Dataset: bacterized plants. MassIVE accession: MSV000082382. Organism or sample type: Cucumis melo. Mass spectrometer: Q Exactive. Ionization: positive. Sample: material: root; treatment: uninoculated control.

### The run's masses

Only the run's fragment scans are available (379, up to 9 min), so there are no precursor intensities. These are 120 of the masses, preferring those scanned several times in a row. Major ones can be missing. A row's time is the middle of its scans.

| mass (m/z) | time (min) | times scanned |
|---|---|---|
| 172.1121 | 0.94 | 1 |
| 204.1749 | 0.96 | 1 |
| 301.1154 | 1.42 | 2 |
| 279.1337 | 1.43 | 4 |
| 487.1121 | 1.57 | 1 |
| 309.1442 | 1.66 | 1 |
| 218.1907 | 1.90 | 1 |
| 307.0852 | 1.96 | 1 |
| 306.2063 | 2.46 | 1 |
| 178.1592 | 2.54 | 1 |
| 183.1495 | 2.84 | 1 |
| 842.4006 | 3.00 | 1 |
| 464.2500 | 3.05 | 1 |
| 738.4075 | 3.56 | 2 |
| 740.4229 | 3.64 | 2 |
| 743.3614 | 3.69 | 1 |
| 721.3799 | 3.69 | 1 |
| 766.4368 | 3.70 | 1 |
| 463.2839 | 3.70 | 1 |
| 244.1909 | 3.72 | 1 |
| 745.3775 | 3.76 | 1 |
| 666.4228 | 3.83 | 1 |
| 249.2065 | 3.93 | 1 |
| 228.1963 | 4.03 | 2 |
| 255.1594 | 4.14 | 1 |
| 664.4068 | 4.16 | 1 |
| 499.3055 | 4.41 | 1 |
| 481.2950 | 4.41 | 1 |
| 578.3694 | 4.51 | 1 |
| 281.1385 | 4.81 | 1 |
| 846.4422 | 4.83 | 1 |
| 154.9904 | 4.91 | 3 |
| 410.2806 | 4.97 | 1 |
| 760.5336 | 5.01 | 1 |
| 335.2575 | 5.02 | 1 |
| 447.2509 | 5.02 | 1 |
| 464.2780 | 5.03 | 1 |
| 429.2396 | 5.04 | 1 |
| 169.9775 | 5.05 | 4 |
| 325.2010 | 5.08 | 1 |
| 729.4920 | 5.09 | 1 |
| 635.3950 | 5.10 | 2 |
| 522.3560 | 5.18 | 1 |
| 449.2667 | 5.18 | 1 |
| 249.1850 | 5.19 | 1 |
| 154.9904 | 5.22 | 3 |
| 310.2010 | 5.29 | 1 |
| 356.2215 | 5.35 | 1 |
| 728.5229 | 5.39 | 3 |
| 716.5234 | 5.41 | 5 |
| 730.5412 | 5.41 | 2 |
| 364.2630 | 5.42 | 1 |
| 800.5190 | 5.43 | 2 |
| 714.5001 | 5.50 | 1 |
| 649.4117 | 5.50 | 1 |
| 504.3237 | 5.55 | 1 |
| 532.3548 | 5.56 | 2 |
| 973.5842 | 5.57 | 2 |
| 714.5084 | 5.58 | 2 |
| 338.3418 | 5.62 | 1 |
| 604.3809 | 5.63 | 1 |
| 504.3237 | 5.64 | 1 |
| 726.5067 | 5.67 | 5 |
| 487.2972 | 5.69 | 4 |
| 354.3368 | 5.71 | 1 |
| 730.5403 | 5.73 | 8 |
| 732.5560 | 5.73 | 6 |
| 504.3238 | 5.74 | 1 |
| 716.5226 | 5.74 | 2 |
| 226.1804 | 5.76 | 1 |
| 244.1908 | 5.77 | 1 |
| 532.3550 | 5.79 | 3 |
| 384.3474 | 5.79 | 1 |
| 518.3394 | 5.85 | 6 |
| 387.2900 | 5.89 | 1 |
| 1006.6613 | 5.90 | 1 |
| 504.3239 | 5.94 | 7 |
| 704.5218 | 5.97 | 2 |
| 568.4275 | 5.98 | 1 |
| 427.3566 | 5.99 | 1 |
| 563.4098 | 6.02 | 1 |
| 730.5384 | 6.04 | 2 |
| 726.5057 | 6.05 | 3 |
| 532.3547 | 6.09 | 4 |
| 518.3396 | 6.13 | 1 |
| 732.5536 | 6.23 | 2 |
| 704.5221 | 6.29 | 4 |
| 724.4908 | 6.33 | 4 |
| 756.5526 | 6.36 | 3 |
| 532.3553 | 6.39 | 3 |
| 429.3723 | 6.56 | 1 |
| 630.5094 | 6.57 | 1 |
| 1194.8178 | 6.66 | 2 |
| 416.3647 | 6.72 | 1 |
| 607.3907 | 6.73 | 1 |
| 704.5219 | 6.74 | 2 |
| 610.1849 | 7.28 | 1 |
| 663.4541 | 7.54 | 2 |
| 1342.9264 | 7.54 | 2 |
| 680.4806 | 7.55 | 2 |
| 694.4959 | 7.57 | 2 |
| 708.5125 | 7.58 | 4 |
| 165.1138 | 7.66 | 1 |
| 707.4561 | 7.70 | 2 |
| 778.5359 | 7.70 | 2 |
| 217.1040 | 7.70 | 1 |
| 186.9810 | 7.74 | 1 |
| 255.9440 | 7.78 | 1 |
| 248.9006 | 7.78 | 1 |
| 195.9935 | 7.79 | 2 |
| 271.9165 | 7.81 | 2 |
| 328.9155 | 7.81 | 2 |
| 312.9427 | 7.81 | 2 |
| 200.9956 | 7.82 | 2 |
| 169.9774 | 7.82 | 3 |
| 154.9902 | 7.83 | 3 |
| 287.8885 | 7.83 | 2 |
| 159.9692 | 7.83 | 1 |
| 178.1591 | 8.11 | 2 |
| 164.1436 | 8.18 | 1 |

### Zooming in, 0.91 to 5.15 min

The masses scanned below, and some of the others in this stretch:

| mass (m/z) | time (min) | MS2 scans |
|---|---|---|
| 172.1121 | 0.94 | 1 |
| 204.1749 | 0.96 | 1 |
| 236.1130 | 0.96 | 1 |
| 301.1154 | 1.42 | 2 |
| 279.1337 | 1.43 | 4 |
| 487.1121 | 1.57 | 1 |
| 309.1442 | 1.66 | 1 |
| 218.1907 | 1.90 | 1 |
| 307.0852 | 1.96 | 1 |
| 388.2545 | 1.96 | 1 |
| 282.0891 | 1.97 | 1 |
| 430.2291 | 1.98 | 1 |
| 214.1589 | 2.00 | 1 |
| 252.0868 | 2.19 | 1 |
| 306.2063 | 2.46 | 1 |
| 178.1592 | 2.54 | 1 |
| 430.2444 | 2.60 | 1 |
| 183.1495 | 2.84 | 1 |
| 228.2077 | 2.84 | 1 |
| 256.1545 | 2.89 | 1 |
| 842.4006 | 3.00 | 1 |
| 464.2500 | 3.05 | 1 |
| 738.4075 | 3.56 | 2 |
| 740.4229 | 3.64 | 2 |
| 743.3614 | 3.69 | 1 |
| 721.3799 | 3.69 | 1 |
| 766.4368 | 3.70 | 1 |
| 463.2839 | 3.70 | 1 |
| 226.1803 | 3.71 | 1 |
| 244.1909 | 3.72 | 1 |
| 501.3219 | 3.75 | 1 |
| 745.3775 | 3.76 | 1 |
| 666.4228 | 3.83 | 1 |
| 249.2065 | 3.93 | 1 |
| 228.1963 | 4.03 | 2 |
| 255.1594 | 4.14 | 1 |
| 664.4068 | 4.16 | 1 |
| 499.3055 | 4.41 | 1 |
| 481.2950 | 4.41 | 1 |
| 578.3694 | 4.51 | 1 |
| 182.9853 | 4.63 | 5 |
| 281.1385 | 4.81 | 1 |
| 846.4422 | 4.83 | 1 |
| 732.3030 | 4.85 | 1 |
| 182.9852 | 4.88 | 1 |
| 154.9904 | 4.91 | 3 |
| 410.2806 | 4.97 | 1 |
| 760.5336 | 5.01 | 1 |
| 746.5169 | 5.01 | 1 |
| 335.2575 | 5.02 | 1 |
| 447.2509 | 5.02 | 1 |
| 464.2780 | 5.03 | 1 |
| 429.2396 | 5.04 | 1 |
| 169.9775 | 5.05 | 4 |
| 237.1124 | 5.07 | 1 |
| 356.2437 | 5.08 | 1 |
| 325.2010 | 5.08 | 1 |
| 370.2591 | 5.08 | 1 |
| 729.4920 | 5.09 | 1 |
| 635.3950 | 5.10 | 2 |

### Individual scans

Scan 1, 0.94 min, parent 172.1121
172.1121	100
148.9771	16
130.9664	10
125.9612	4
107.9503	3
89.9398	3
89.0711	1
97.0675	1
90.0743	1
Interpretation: Likely inorganic or metal-containing ion.

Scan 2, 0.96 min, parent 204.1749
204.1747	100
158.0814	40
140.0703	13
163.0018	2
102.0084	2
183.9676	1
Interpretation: Unassigned.

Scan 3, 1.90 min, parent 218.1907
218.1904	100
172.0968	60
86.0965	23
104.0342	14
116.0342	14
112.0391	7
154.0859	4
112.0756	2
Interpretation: By mass alone: 86.0965 C5H12N+.

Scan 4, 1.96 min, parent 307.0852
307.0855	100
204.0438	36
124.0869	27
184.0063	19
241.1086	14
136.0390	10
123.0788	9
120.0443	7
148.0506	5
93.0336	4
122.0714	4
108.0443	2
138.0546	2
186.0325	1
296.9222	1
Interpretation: [M+H]+ of C13H14N4O3S, probably Cc1cc(C)nc(NS(=O)(=O)c2ccc(NC=O)cc2)n1.
Chance of each structure for C13H14N4O3S [M+H]+: 0.73 Cc1cc(C)nc(NS(=O)(=O)c2ccc(NC=O)cc2)n1; 0.27 none of these
Fragment ions: m/z 93.0336 C6H5O+; m/z 108.0443 C6H6NO+; m/z 120.0443 C7H6NO+ (piece *c1ccc(NC=O)cc1); m/z 122.0714 C6H8N3+ (piece *Nc1nc(C)cc(C)n1); m/z 123.0788 C6H9N3+•; m/z 124.0869 C6H10N3+ (piece *Nc1nc(C)cc(C)n1); m/z 136.0390 C7H6NO2+; m/z 138.0546 C7H8NO2+; m/z 148.0506 C7H6N3O+; m/z 184.0063 C7H6NO3S+ (piece *S(=O)(=O)c1ccc(NC=O)cc1); m/z 204.0438 C6H10N3O3S+; m/z 241.1086 C13H13N4O+; m/z 307.0855 C13H15N4O3S+ (precursor)

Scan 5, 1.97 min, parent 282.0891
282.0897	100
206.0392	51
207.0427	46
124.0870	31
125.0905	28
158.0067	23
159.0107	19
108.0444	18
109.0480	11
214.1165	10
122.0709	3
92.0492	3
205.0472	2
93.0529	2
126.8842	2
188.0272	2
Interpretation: By mass alone: 124.0870 C6H10N3+, 122.0709 C6H8N3+, 108.0444 C6H6NO+, 92.0492 C6H6N+.

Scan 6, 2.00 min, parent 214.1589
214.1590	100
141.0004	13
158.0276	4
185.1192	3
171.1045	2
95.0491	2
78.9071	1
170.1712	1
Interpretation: Tentative composition C15H20N+. Another ion of the same compound would help confirm this.

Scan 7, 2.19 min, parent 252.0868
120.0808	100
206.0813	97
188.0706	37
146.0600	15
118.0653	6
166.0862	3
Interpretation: [M+H]+ of C12H13NO5, probably n-carboxyacetyl-d-phenylalanine, O=C(O)CC(=O)NC(Cc1ccccc1)C(=O)O.
Chance of each structure for C12H13NO5 [M+H]+: 0.75 n-carboxyacetyl-d-phenylalanine, O=C(O)CC(=O)NC(Cc1ccccc1)C(=O)O; 0.25 none of these
Fragment ions: m/z 118.0653 C8H8N+; m/z 120.0808 C8H10N+ phenylalanine immonium; m/z 146.0600 C9H8NO+; m/z 188.0706 C11H10NO2+; m/z 206.0813 C11H12NO3+

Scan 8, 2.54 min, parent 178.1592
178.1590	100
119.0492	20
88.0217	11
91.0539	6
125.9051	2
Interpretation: Tentative composition C12H20N+.

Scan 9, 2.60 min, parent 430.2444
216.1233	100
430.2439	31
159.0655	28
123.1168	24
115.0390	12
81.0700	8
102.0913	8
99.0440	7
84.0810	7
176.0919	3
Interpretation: [M+H]+ of C21H35NO8, probably COC(=O)CCC(=O)OCCN1C(C)(C)CC(OC(=O)CCC(=O)OC)CC1(C)C.
Chance of each structure for C21H35NO8 [M+H]+: 0.78 COC(=O)CCC(=O)OCCN1C(C)(C)CC(OC(=O)CCC(=O)OC)CC1(C)C; 0.22 none of these
Fragment ions: m/z 81.0700 C6H9+; m/z 84.0810 C5H10N+ tetrahydropyridinium (piperidine type); m/z 99.0440 C5H7O2+; m/z 102.0913 C5H12NO+; m/z 115.0390 C5H7O3+ (piece *C(=O)CCC(=O)OC); m/z 123.1168 C9H15+; m/z 159.0655 C7H11O4+ (piece *CCOC(=O)CCC(=O)OC); m/z 216.1233 C10H18NO4+; m/z 430.2439 C21H36NO8+ (precursor)

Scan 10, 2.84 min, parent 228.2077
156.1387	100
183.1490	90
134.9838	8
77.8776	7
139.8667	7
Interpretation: Tentative composition C12H26N3O+. A better scan would help confirm this.
Fragment ions: m/z 156.1387 C9H18NO+; m/z 183.1490 C10H19N2O+

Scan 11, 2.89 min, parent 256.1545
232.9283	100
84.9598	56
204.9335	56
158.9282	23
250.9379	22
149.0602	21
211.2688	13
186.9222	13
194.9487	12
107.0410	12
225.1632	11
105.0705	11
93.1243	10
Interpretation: Likely inorganic or metal-containing ion.

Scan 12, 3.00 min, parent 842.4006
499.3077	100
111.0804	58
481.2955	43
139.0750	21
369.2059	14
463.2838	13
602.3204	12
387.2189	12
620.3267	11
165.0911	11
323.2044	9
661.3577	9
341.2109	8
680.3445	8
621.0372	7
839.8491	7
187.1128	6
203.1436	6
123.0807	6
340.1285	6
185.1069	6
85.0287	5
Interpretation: By mass alone: 165.0911 C10H13O2+, 123.0807 C8H11O+, 111.0804 C7H11O+, 85.0287 C4H5O2+.

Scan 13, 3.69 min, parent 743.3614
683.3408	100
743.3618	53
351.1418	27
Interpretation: [M+Na]+ of C38H56O13; probably Cucurbitacin B 2-O-beta-D-glucoside, CC(=O)OC(C)(C)C=CC(=O)C(C)(O)C1C(O)CC2(C)C3CC=C4C(CC(OC5OC(CO)C(O)C(O)C5O)C(=O)C4(C)C)C3(C)C(=O)CC12C or a near isomer. Class: Steroids and steroid derivatives.
Chance of each structure for C38H56O13 [M+Na]+: 0.49 Cucurbitacin B 2-O-beta-D-glucoside, CC(=O)OC(C)(C)C=CC(=O)C(C)(O)C1C(O)CC2(C)C3CC=C4C(CC(OC5OC(CO)C(O)C(O)C5O)C(=O)C4(C)C)C3(C)C(=O)CC12C; 0.05 CC(=O)OC(C)(C)C=CC(=O)C(C)(O)C1C(OC2OC(CO)C(O)C(O)C2O)CC2(C)C3CC=C4C(CC(O)C(=O)C4(C)C)C3(C)C(=O)CC12C; 0.05 CC(=O)OC(C)(C)C=CC(=O)C(C)(O)C1C(O)CC2(C)C3CC=C4C(CC5OC6OC(CO)C(O)C(O)C6OC5(O)C4(C)C)C3(C)C(=O)CC12C; 0.41 none of these
Fragment ions: m/z 351.1418 C16H24NaO7+; m/z 683.3408 C36H52NaO11+; m/z 743.3618 C38H56NaO13+ (precursor)

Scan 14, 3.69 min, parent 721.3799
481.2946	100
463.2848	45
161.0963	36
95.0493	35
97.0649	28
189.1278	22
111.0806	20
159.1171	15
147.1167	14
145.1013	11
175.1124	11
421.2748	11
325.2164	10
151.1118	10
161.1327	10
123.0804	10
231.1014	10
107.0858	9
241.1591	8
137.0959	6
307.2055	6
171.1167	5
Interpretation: Appears at about the same time as scan 13, and together they fit one molecule, C38H56O13, as [M+Na]+ there and [M+H]+ here. Putatively Cucurbitacin B 2-O-beta-D-glucoside (C38H56O13, [M+H]+): CC(=O)OC(C)(C)C=CC(=O)C(C)(O)C1C(O)CC2(C)C3CC=C4C(CC(OC5OC(CO)C(O)C(O)C5O)C(=O)C4(C)C)C3(C)C(=O)CC12C A positional isomer or stereoisomer could give the same spectrum.
Fragment ions: m/z 95.0493 C6H7O+; m/z 97.0649 C6H9O+; m/z 107.0858 C8H11+; m/z 111.0806 C7H11O+; m/z 123.0804 C8H11O+; m/z 137.0959 C9H13O+; m/z 145.1013 C11H13+; m/z 147.1167 C11H15+; m/z 151.1118 C10H15O+; m/z 159.1171 C12H15+; m/z 161.0963 C11H13O+; m/z 161.1327 C12H17+; m/z 171.1167 C13H15+; m/z 175.1124 C12H15O+; m/z 189.1278 C13H17O+; m/z 231.1014 C14H15O3+; m/z 307.2055 C22H27O+; m/z 325.2164 C22H29O2+; m/z 421.2748 C28H37O3+; m/z 463.2848 C30H39O4+; m/z 481.2946 C30H41O5+

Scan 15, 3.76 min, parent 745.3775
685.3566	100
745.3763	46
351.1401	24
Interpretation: Ion C38H58NaO13+, likely [M+Na]+ of C38H58O13; structure open.
Chance of each structure for C38H58O13 [M+Na]+: 0.31 Arvenin II, CC(=O)OC(C)(C)CCC(=O)C(C)(O)C1C(O)CC2(C)C3CC=C4C(CC(OC5OC(CO)C(O)C(O)C5O)C(=O)C4(C)C)C3(C)C(=O)CC12C; 0.69 none of these
Fragment ions: m/z 351.1401 C16H24NaO7+; m/z 685.3566 C36H54NaO11+; m/z 745.3763 C38H58NaO13+ (precursor)

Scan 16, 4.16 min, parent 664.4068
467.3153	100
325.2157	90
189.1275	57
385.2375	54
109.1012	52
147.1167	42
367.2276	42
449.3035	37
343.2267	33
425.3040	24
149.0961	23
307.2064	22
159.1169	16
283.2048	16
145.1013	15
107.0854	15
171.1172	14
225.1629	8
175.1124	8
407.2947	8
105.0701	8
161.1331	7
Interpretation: Ion C36H58NO10+, likely [M+NH4]+ of C36H54O10; structure open.
Chance of each structure for C36H54O10 [M+NH4]+: 0.12 CC(C)=CC1CC(C)(O)C2C(CC3(C)C4CC=C5C(CC(OC6OC(CO)C(O)C(O)C6O)C(=O)C5(C)C)C4(C)C(=O)CC23C)O1 (in silico); 0.88 none of these
Fragment ions: m/z 105.0701 C8H9+; m/z 107.0854 C8H11+; m/z 109.1012 C8H13+; m/z 145.1013 C11H13+; m/z 147.1167 C11H15+; m/z 149.0961 C10H13O+; m/z 159.1169 C12H15+; m/z 161.1331 C12H17+; m/z 171.1172 C13H15+; m/z 175.1124 C12H15O+; m/z 189.1275 C13H17O+; m/z 225.1629 C17H21+; m/z 283.2048 C20H27O+; m/z 307.2064 C22H27O+; m/z 325.2157 C22H29O2+; m/z 343.2267 C22H31O3+; m/z 367.2276 C24H31O3+; m/z 385.2375 C24H33O4+; m/z 407.2947 C28H39O2+; m/z 425.3040 C28H41O3+; m/z 467.3153 C30H43O4+

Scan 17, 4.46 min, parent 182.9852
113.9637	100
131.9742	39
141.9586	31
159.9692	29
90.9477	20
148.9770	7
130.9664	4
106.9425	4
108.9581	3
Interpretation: Likely inorganic or metal-containing ion.

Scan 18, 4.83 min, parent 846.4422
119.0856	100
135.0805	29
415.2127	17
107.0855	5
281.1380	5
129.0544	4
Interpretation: By mass alone: 135.0805 C9H11O+, 119.0856 C9H11+, 107.0855 C8H11+.

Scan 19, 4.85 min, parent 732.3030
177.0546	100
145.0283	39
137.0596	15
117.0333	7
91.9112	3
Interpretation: [M+NH4]+ of C40H42O12; best candidate, uncertain: COc1cc(C=CC(=O)OCC(Cc2ccc(O)c(OC)c2)C(COC(=O)C=Cc2ccc(O)c(OC)c2)Cc2ccc(O)c(OC)c2)ccc1O. Class: Dibenzylbutane lignans.
Chance of each structure for C40H42O12 [M+NH4]+: 0.65 COc1cc(C=CC(=O)OCC(Cc2ccc(O)c(OC)c2)C(COC(=O)C=Cc2ccc(O)c(OC)c2)Cc2ccc(O)c(OC)c2)ccc1O; 0.07 COc1ccc(C=CC(=O)OCC(Cc2ccc(O)c(OC)c2)C(COC(=O)C=Cc2ccc(O)c(OC)c2)Cc2ccc(O)c(OC)c2)cc1O; 0.28 none of these
Fragment ions: m/z 117.0333 C8H5O+; m/z 137.0596 C8H9O2+; m/z 145.0283 C9H5O2+; m/z 177.0546 C10H9O3+

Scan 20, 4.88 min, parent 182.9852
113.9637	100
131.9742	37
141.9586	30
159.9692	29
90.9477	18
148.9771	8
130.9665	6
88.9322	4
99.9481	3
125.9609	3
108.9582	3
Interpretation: Likely inorganic or metal-containing ion.

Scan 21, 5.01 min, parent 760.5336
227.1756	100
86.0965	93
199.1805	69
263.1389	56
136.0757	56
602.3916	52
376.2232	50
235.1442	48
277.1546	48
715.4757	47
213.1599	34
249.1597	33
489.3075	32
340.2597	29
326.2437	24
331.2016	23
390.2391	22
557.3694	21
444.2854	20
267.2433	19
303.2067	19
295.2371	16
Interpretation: Losses from the precursor: C2H7N to 715.4757. By mass alone: 136.0757 C8H10NO+, 86.0965 C5H12N+.

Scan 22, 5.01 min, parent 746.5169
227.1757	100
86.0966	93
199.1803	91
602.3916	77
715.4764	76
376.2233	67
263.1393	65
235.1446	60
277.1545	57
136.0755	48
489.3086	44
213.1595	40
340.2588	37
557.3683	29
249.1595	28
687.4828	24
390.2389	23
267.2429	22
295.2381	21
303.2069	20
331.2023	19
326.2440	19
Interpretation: Tentative composition C39H68N7O7+. Another ion of the same compound would help confirm this.
Fragment ions: m/z 86.0966 C5H12N+; m/z 136.0755 C8H10NO+; m/z 199.1803 C11H23N2O+; m/z 213.1595 C11H21N2O2+; m/z 227.1757 C12H23N2O2+; m/z 235.1446 C13H19N2O2+; m/z 249.1595 C14H21N2O2+; m/z 263.1393 C14H19N2O3+; m/z 267.2429 C16H31N2O+; m/z 277.1545 C15H21N2O3+; m/z 295.2381 C17H31N2O2+; m/z 303.2069 C18H27N2O2+; m/z 326.2440 C17H32N3O3+; m/z 331.2023 C19H27N2O3+; m/z 340.2588 C18H34N3O3+; m/z 602.3916 C32H52N5O6+; m/z 715.4764 C38H63N6O7+

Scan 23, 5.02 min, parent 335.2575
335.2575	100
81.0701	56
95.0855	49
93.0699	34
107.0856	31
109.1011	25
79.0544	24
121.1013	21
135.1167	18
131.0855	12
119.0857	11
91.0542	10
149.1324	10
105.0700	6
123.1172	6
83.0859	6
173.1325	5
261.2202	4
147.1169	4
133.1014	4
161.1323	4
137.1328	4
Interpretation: A weak lead: MG 18:3, C21H36O4, [M+H-H2O]+.
Fragment ions: m/z 79.0544 C6H7+; m/z 81.0701 C6H9+; m/z 83.0859 C6H11+; m/z 91.0542 C7H7+; m/z 93.0699 C7H9+; m/z 95.0855 C7H11+; m/z 105.0700 C8H9+; m/z 107.0856 C8H11+; m/z 109.1011 C8H13+; m/z 119.0857 C9H11+; m/z 121.1013 C9H13+; m/z 123.1172 C9H15+; m/z 131.0855 C10H11+; m/z 133.1014 C10H13+; m/z 135.1167 C10H15+; m/z 137.1328 C10H17+; m/z 147.1169 C11H15+; m/z 149.1324 C11H17+; m/z 161.1323 C12H17+; m/z 173.1325 C13H17+; m/z 335.2575 C21H35O3+ (precursor)

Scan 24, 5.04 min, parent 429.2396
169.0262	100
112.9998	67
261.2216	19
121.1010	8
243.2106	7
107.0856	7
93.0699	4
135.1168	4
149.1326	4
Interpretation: Tentative composition C22H38O6P+. Another ion of the same compound would help confirm this.
Fragment ions: m/z 93.0699 C7H9+; m/z 107.0856 C8H11+; m/z 112.9998 CH6O4P+; m/z 121.1010 C9H13+; m/z 135.1168 C10H15+; m/z 169.0262 C4H10O5P+; m/z 243.2106 C18H27+; m/z 261.2216 C18H29O+

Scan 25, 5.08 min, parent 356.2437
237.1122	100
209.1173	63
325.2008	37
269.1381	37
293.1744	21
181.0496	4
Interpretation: Tentative composition C19H34NO5+. Another ion of the same compound would help confirm this.
Fragment ions: m/z 181.0496 C9H9O4+; m/z 209.1173 C12H17O3+; m/z 269.1381 C14H21O5+; m/z 293.1744 C17H25O4+; m/z 325.2008 C18H29O5+

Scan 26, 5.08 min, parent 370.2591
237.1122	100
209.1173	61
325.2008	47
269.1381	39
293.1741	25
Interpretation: Tentative composition C20H36NO5+.
Fragment ions: m/z 209.1173 C12H17O3+; m/z 269.1381 C14H21O5+; m/z 293.1741 C17H25O4+; m/z 325.2008 C18H29O5+

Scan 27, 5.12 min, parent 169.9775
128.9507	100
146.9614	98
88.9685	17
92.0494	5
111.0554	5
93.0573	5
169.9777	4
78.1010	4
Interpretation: Likely inorganic or metal-containing ion.

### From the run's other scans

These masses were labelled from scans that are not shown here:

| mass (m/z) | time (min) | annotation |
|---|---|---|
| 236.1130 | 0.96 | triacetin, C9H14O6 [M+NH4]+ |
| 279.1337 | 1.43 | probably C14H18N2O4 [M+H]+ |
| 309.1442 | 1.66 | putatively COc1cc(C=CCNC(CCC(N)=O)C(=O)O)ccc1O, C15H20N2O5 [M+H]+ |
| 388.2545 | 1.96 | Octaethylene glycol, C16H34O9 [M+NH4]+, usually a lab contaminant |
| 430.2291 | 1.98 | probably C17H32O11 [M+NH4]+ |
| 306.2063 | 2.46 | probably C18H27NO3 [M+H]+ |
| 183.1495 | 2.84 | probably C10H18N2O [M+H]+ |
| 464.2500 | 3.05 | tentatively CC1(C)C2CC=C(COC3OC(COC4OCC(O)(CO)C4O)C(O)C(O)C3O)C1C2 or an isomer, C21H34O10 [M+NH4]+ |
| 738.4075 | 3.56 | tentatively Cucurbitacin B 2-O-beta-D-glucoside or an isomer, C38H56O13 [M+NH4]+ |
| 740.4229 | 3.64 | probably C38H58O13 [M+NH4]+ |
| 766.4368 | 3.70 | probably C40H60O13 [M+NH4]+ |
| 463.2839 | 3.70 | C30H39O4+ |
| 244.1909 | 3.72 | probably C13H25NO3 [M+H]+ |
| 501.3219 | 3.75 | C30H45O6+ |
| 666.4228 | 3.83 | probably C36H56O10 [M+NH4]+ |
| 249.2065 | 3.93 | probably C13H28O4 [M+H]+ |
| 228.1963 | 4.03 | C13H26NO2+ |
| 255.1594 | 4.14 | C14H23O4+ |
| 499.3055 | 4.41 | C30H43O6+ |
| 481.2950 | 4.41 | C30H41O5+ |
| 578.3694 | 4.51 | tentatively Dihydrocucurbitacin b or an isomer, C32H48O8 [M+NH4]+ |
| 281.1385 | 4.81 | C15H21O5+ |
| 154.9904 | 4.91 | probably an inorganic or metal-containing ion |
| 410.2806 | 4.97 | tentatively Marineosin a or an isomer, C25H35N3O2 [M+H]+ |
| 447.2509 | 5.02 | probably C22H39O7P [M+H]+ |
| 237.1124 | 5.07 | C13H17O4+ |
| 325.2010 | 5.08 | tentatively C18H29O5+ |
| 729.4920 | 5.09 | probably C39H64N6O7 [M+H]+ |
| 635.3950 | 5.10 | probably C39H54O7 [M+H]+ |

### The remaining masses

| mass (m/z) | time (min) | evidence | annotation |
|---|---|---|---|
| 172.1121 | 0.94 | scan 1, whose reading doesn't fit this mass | unlabelled |
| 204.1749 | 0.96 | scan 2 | unlabelled |
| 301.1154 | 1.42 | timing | probably [M+Na]+ of the molecule that gives 279.1337 (C14H18N2O4) |
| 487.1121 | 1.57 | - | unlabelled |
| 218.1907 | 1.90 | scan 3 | unlabelled |
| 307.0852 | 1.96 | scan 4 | likely Cc1cc(C)nc(NS(=O)(=O)c2ccc(NC=O)cc2)n1, C13H14N4O3S [M+H]+ |
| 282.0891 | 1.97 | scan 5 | unlabelled |
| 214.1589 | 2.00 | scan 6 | tentatively C15H20N+ |
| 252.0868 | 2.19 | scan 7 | likely n-carboxyacetyl-d-phenylalanine, C12H13NO5 [M+H]+ |
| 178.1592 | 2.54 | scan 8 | tentatively C12H20N+ |
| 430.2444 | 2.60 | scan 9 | likely COC(=O)CCC(=O)OCCN1C(C)(C)CC(OC(=O)CCC(=O)OC)CC1(C)C, C21H35NO8 [M+H]+, usually a lab contaminant |
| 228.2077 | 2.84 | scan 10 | tentatively C12H26N3O+ |
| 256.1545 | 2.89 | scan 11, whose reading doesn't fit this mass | unlabelled |
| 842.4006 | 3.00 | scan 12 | unlabelled |
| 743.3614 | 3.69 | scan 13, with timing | probably [M+Na]+ of the molecule that gives 721.3799 (putatively Cucurbitacin B 2-O-beta-D-glucoside or an isomer) |
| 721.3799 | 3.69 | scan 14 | putatively Cucurbitacin B 2-O-beta-D-glucoside or an isomer, C38H56O13 [M+H]+ |
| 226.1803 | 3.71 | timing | probably [M+H-H2O]+ of the molecule that gives 244.1909 (C13H25NO3) |
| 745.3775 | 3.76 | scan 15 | probably C38H58O13 [M+Na]+ |
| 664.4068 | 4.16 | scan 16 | probably C36H54O10 [M+NH4]+ |
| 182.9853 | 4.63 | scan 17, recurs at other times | probably an inorganic or metal-containing ion (perhaps background, or a peak's tail) |
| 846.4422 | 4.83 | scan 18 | unlabelled |
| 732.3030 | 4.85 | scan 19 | tentatively COc1cc(C=CC(=O)OCC(Cc2ccc(O)c(OC)c2)C(COC(=O)C=Cc2ccc(O)c(OC)c2)Cc2ccc(O)c(OC)c2)ccc1O, C40H42O12 [M+NH4]+ |
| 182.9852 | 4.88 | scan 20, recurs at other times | probably an inorganic or metal-containing ion (perhaps background, or a peak's tail) |
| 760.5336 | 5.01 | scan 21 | unlabelled |
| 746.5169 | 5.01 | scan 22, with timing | probably [M+NH4]+ of the molecule that gives 729.4920 (C39H64N6O7) |
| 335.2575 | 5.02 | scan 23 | tentatively MG 18:3, C21H36O4 [M+H-H2O]+ |
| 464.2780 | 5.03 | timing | probably [M+NH4]+ of the molecule that gives 447.2509 (C22H39O7P) |
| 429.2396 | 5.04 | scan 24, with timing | probably [M+H-H2O]+ of the molecule that gives 447.2509 (C22H39O7P) |
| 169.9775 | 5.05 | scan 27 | probably an inorganic or metal-containing ion |
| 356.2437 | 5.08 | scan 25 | tentatively C19H34NO5+ |
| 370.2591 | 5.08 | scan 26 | tentatively C20H36NO5+ |

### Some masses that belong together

- At 1.43 min, 2 masses probably come from one molecule, C14H18N2O4: 279.1337 [M+H]+ and 301.1154 [M+Na]+.
- At 3.69 min, 2 masses probably come from one molecule, putatively Cucurbitacin B 2-O-beta-D-glucoside or an isomer (C38H56O13): 721.3799 [M+H]+ and 743.3614 [M+Na]+.
- At 3.72 min, 2 masses probably come from one molecule, C13H25NO3: 244.1909 [M+H]+ and 226.1803 [M+H-H2O]+.
- At 5.02 min, 3 masses probably come from one molecule, C22H39O7P: 447.2509 [M+H]+, 464.2780 [M+NH4]+ and 429.2396 [M+H-H2O]+.
- At 5.09 min, 2 masses probably come from one molecule, C39H64N6O7: 729.4920 [M+H]+ and 746.5169 [M+NH4]+.